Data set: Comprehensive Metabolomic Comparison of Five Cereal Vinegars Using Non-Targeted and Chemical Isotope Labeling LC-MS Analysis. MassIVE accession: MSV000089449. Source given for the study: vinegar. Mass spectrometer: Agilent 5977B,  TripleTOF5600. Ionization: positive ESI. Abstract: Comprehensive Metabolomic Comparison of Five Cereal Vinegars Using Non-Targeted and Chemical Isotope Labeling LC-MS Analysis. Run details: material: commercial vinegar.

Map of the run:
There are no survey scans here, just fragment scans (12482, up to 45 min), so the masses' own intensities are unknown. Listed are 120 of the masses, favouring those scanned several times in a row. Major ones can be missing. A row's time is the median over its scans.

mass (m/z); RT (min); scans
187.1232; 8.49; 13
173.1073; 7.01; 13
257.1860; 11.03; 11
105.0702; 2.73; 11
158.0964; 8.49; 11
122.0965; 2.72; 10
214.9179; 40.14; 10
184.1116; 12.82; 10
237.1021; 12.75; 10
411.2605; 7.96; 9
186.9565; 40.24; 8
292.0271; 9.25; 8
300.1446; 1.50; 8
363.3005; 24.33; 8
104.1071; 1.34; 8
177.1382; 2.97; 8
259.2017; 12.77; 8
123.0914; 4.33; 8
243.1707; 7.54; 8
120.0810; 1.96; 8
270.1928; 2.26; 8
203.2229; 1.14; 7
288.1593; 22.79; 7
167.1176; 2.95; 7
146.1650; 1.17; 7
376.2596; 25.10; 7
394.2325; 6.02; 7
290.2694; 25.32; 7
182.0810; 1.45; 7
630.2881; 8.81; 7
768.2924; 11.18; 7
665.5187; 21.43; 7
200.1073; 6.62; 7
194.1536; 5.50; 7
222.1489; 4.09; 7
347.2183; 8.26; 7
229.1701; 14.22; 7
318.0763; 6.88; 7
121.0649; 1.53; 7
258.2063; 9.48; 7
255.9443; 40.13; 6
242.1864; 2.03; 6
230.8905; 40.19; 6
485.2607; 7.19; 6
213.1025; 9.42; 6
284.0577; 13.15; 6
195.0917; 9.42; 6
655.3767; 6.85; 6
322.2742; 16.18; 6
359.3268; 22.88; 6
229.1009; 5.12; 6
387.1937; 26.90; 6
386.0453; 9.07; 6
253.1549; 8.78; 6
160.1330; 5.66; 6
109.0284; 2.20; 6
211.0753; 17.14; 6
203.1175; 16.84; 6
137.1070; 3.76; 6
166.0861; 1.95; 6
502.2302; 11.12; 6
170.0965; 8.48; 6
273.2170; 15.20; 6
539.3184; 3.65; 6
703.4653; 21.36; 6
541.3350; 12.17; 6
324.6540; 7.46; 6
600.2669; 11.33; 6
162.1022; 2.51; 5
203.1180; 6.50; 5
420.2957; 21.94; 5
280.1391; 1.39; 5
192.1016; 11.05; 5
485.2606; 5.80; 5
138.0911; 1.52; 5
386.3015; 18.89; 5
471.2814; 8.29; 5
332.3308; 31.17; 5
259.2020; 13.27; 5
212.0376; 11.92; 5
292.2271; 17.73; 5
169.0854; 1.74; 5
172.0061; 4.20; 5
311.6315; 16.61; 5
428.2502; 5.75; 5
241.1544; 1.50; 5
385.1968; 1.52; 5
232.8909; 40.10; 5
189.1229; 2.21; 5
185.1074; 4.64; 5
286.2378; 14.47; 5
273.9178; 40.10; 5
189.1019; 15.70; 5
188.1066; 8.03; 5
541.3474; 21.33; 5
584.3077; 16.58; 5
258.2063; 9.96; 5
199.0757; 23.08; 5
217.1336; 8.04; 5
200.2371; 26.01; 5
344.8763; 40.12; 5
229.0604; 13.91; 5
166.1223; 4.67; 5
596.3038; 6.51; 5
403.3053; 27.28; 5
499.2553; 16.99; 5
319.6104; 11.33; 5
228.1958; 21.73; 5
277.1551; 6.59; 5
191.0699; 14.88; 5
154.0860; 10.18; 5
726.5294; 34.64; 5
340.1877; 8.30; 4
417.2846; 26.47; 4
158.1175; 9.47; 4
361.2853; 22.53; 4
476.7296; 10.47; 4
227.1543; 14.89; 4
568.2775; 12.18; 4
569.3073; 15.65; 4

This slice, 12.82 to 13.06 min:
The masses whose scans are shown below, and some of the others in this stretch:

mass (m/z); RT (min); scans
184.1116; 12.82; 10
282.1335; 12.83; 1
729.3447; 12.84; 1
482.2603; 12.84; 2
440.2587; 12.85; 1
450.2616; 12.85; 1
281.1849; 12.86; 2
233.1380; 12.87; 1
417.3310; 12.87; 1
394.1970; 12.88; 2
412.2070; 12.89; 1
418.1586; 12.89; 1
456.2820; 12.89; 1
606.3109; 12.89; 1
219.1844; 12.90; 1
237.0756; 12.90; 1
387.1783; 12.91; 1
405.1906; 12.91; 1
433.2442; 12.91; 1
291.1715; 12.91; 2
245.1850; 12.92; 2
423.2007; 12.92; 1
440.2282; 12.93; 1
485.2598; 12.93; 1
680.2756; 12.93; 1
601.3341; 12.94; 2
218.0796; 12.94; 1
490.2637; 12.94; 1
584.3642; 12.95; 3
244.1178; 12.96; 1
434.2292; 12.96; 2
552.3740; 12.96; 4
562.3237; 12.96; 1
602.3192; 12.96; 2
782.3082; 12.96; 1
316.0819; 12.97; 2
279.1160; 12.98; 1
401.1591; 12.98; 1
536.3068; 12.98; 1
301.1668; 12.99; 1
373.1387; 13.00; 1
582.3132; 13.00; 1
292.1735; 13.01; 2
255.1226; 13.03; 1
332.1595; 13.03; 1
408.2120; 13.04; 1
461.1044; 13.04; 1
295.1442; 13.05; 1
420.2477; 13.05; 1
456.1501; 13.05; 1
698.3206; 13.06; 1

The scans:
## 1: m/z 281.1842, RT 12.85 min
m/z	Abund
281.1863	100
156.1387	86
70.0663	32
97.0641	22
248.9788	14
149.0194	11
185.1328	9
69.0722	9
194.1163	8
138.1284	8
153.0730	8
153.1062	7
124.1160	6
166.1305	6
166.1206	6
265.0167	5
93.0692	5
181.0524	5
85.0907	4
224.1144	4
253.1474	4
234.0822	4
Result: Ion C13H26N2NaO3+, likely [M+Na]+ of C13H26N2O3; structure open. Likely class: Carboxylic acids and derivatives. Another ion of the same compound would help confirm this.
Fragment ions: 70.0663 = C4H8N+; 93.0692 = C7H9+; 97.0641 = C6H9O+; 138.1284 = C9H16N+; 156.1387 = C9H18NO+; 166.1206 = C8H17NNaO+; 194.1163 = C9H17NNaO2+ (C4H9NO lost); 281.1863 = C13H26N2NaO3+ precursor

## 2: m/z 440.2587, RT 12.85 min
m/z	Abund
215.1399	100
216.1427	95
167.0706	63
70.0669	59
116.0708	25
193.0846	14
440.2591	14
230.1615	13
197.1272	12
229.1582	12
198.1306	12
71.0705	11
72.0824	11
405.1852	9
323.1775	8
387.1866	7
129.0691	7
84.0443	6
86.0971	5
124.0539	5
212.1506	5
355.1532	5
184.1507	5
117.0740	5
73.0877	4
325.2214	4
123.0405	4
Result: Ion C21H35N4O6+, likely [M+H]+ of C21H34N4O6; structure open. The selected precursor is its M+1 isotope peak.

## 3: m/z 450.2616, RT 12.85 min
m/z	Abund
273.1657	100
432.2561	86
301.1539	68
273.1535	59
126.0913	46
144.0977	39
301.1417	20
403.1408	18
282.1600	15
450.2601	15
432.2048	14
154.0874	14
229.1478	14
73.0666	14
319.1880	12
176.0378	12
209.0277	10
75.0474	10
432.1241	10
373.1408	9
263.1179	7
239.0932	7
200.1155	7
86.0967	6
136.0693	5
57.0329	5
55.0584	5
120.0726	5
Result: Low-mass fragments fit 154.0874 C8H12NO2+, 86.0967 C5H12N+, 57.0329 C3H5O+.

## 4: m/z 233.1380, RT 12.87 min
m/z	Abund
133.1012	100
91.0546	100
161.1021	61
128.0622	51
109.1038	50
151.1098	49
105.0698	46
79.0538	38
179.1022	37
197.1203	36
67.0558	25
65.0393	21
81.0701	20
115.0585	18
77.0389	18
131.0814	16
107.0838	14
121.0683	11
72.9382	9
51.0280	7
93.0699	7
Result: Ion formula C11H21O5+; adduct and structure open.
Fragment ions: 65.0393 = C5H5+; 77.0389 = C6H5+; 79.0538 = C6H7+; 81.0701 = C6H9+; 91.0546 = C7H7+; 93.0699 = C7H9+; 105.0698 = C8H9+; 128.0622 = C10H8+•; 133.1012 = C10H13+

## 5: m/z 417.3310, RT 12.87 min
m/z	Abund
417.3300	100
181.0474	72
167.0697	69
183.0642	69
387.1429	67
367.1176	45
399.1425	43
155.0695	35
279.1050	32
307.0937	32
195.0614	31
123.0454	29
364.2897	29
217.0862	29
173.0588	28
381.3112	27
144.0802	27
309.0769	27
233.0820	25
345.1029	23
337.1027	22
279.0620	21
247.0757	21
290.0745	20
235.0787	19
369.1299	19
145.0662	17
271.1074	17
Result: Losses from the precursor: 2 H2O to 381.3112. Low-mass fragments fit 123.0454 C7H7O2+.

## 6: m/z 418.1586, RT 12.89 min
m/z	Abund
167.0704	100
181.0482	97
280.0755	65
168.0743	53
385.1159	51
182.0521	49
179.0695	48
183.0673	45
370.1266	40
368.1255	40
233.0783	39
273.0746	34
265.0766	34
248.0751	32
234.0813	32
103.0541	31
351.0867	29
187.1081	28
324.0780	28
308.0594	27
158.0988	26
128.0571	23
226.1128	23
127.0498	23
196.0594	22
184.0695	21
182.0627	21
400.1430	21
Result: Low-mass fragments fit 103.0541 C8H7+.

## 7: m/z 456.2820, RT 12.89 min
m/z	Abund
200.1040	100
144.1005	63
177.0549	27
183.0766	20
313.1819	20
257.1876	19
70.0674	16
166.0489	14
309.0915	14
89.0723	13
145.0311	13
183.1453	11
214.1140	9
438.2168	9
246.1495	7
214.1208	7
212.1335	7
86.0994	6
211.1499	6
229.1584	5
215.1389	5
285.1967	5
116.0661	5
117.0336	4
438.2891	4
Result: Best ion formula, uncertain: C21H38N5O6+. The call may need more than this one scan.
Fragment ions: 89.0723 = C3H9N2O+; 117.0336 = C8H5O+; 177.0549 = C10H9O3+; 183.0766 = C8H11N2O3+; 200.1040 = C8H14N3O3+; 211.1499 = C16H19+; 215.1389 = C10H19N2O3+; 229.1584 = C16H21O+; 246.1495 = C15H20NO2+; 257.1876 = C13H25N2O3+; 285.1967 = C18H25N2O+

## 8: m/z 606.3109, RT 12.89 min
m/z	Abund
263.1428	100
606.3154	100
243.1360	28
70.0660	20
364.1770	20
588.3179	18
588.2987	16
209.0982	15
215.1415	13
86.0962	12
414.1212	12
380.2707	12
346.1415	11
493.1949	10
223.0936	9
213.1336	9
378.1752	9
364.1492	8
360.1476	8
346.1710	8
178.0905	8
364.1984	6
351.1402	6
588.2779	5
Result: Low-mass fragments fit 86.0962 C5H12N+, 70.0660 C4H8N+.

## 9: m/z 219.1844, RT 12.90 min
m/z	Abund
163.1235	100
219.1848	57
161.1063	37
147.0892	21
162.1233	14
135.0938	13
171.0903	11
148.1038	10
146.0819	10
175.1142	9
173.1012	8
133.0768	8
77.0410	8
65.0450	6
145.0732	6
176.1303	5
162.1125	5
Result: Losses from the precursor: C4H8 to 163.1235.

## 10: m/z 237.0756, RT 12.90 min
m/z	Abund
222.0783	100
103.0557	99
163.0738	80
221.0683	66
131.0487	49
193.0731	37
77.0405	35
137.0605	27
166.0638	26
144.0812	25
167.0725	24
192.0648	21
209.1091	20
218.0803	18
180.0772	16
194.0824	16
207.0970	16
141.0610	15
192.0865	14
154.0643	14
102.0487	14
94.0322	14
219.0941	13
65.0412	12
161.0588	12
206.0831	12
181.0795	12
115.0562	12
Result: Best ion formula, uncertain: C12H13O5+.

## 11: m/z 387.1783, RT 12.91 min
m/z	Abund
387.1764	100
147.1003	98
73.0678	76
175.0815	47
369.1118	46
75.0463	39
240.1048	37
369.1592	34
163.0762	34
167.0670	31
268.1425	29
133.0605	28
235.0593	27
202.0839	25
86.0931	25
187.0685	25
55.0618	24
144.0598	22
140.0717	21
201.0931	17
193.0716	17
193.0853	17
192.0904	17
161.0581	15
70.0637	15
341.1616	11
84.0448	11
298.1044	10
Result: Low-mass fragments fit 140.0717 C7H10NO2+, 84.0448 C4H6NO+.

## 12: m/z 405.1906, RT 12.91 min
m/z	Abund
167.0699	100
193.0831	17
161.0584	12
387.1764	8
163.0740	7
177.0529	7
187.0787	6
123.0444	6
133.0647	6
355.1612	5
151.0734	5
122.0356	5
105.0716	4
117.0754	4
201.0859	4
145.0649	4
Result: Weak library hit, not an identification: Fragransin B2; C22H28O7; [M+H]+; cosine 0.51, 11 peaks.

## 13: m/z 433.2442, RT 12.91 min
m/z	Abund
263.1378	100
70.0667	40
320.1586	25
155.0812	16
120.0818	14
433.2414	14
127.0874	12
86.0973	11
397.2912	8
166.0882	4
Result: Ion formula C22H33N4O5+; adduct and structure open. A better scan would help confirm this.

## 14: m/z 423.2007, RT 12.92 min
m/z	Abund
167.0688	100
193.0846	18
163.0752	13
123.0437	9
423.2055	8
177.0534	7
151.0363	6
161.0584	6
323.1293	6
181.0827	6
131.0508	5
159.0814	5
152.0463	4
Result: Ion formula C22H31O8+; adduct and structure open. Another ion of the same compound would help confirm this.

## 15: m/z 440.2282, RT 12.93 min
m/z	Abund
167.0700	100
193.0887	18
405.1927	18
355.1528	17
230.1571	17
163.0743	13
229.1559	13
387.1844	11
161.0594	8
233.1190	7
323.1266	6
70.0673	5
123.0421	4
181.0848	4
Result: Tentatively 5,5'-Dimethoxysecoisolariciresinol, COc1cc(CC(CO)C(CO)Cc2cc(OC)c(O)c(OC)c2)cc(OC)c1O (C22H30O8, [M+NH4]+). Likely class: Dibenzylbutane lignans.
Structure candidates for C22H30O8 [M+NH4]+, most likely first: 0.52 5,5'-Dimethoxysecoisolariciresinol, COc1cc(CC(CO)C(CO)Cc2cc(OC)c(O)c(OC)c2)cc(OC)c1O; 0.48 other
Fragment ions: 161.0594 = C10H9O2+; 167.0700 = C9H11O3+; 193.0887 = C14H11N+•; 233.1190 = C14H17O3+; 323.1266 = C20H19O4+; 355.1528 = C21H23O5+; 405.1927 = C22H29O7+ (H2O + NH3 lost)

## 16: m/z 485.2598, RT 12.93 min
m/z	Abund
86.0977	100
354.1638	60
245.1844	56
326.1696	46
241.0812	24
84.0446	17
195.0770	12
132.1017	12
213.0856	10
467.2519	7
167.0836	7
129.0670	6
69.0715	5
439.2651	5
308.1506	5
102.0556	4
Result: Ion formula C22H37N4O8+; adduct and structure open. Likely class: Polypeptides.
Fragment ions: 84.0446 = C4H6NO+; 86.0977 = C5H12N+; 102.0556 = C4H8NO2+; 129.0670 = C5H9N2O2+; 132.1017 = C6H14NO2+; 195.0770 = C9H11N2O3+; 241.0812 = C10H13N2O5+; 308.1506 = C16H22NO5+; 467.2519 = C22H35N4O7+ (H2O lost)

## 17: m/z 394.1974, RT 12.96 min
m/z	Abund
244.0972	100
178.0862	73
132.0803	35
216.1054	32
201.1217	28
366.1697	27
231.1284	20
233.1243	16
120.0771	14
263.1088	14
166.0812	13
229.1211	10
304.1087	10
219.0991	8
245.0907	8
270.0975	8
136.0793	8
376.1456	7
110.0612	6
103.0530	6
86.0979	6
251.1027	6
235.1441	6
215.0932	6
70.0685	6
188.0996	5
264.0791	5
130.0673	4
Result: Ion C19H28N3O6+, likely [M+H]+ of C19H27N3O6; structure open. Likely class: Polypeptides. A better scan would help confirm this.
Structure candidates for C19H27N3O6 [M+H]+, most likely first: 0.42 Asp-Ile-Phe, CCC(C)C(NC(=O)C(N)CC(=O)O)C(=O)NC(Cc1ccccc1)C(=O)O; 0.06 Asp-Leu-Phe, CC(C)CC(NC(=O)C(N)CC(=O)O)C(=O)NC(Cc1ccccc1)C(=O)O; 0.52 other
Fragment ions: 110.0612 = C6H8NO+; 120.0771 = C3H10N3O2+; 132.0803 = C9H10N+; 178.0862 = C10H12NO2+; 215.0932 = C10H15O5+; 219.0991 = C8H15N2O5+; 235.1441 = C13H19N2O2+; 244.0972 = C14H14NO3+; 251.1027 = C12H15N2O4+; 263.1088 = C18H15O2+; 270.0975 = C12H16NO6+

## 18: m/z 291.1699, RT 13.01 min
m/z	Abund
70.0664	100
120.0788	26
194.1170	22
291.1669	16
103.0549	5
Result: Ion C16H23N2O3+, likely [M+H]+ of C16H22N2O3; structure open.
Structure candidates for C16H22N2O3 [M+H]+, most likely first: 0.23 CCOC(=O)C(Cc1ccccc1)NC(=O)C1CCCN1 (in silico); 0.77 other
Fragment ions: 70.0664 = C4H8N+; 103.0549 = C8H7+; 194.1170 = C11H16NO2+ (C5H7NO lost)

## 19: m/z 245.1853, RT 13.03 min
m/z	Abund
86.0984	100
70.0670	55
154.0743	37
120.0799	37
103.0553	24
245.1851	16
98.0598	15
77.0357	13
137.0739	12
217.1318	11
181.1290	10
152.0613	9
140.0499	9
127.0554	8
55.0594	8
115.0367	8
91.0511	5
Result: Not annotated.

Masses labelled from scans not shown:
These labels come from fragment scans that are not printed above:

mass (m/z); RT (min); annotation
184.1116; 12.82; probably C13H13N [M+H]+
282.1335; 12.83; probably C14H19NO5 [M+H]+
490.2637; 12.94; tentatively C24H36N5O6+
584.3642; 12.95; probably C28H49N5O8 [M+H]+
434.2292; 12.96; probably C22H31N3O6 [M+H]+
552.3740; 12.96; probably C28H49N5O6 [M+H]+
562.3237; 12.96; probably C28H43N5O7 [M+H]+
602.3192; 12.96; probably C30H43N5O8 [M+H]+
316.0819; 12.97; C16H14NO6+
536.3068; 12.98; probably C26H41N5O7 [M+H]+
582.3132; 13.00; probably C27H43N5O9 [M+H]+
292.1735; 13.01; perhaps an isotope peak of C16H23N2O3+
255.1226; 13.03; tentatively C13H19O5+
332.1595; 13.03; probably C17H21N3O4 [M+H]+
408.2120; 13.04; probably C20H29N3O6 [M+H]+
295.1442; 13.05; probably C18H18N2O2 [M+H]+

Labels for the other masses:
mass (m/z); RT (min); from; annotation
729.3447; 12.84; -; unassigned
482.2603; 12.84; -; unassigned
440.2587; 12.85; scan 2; perhaps an isotope peak of C21H35N4O6+
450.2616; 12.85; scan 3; unassigned
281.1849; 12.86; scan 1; probably C13H26N2O3 [M+Na]+
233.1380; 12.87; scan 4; C11H21O5+
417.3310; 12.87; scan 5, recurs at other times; unassigned (perhaps background, or a peak's tail)
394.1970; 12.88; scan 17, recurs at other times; probably C19H27N3O6 [M+H]+ (perhaps background, or a peak's tail)
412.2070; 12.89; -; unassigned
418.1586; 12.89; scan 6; unassigned
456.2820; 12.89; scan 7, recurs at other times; tentatively C21H38N5O6+ (perhaps background, or a peak's tail)
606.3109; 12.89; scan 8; unassigned
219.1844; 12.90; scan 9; unassigned
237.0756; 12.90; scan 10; tentatively C12H13O5+
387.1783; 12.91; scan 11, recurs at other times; unassigned (perhaps background, or a peak's tail)
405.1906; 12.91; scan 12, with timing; probably [M+H-H2O]+ of the molecule that gives 440.2282 (tentatively 5,5'-Dimethoxysecoisolariciresinol)
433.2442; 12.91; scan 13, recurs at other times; probably C22H33N4O5+ (perhaps background, or a peak's tail)
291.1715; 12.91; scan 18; probably C16H22N2O3 [M+H]+
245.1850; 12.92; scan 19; unassigned
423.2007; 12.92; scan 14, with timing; probably [M+H]+ of the molecule that gives 440.2282 (tentatively 5,5'-Dimethoxysecoisolariciresinol)
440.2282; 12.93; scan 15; tentatively 5,5'-Dimethoxysecoisolariciresinol, C22H30O8 [M+NH4]+
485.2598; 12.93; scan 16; C22H37N4O8+
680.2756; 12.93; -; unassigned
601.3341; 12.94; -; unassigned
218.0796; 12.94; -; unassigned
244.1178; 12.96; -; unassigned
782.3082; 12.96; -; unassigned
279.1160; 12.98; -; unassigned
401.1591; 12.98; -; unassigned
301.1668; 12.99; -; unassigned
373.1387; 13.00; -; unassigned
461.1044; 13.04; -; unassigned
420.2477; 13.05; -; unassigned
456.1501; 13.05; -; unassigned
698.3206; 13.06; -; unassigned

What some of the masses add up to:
- At 12.93 min, 3 masses probably come from one molecule, tentatively 5,5'-Dimethoxysecoisolariciresinol (C22H30O8): 440.2282 [M+NH4]+, 423.2007 [M+H]+ and 405.1906 [M+H-H2O]+.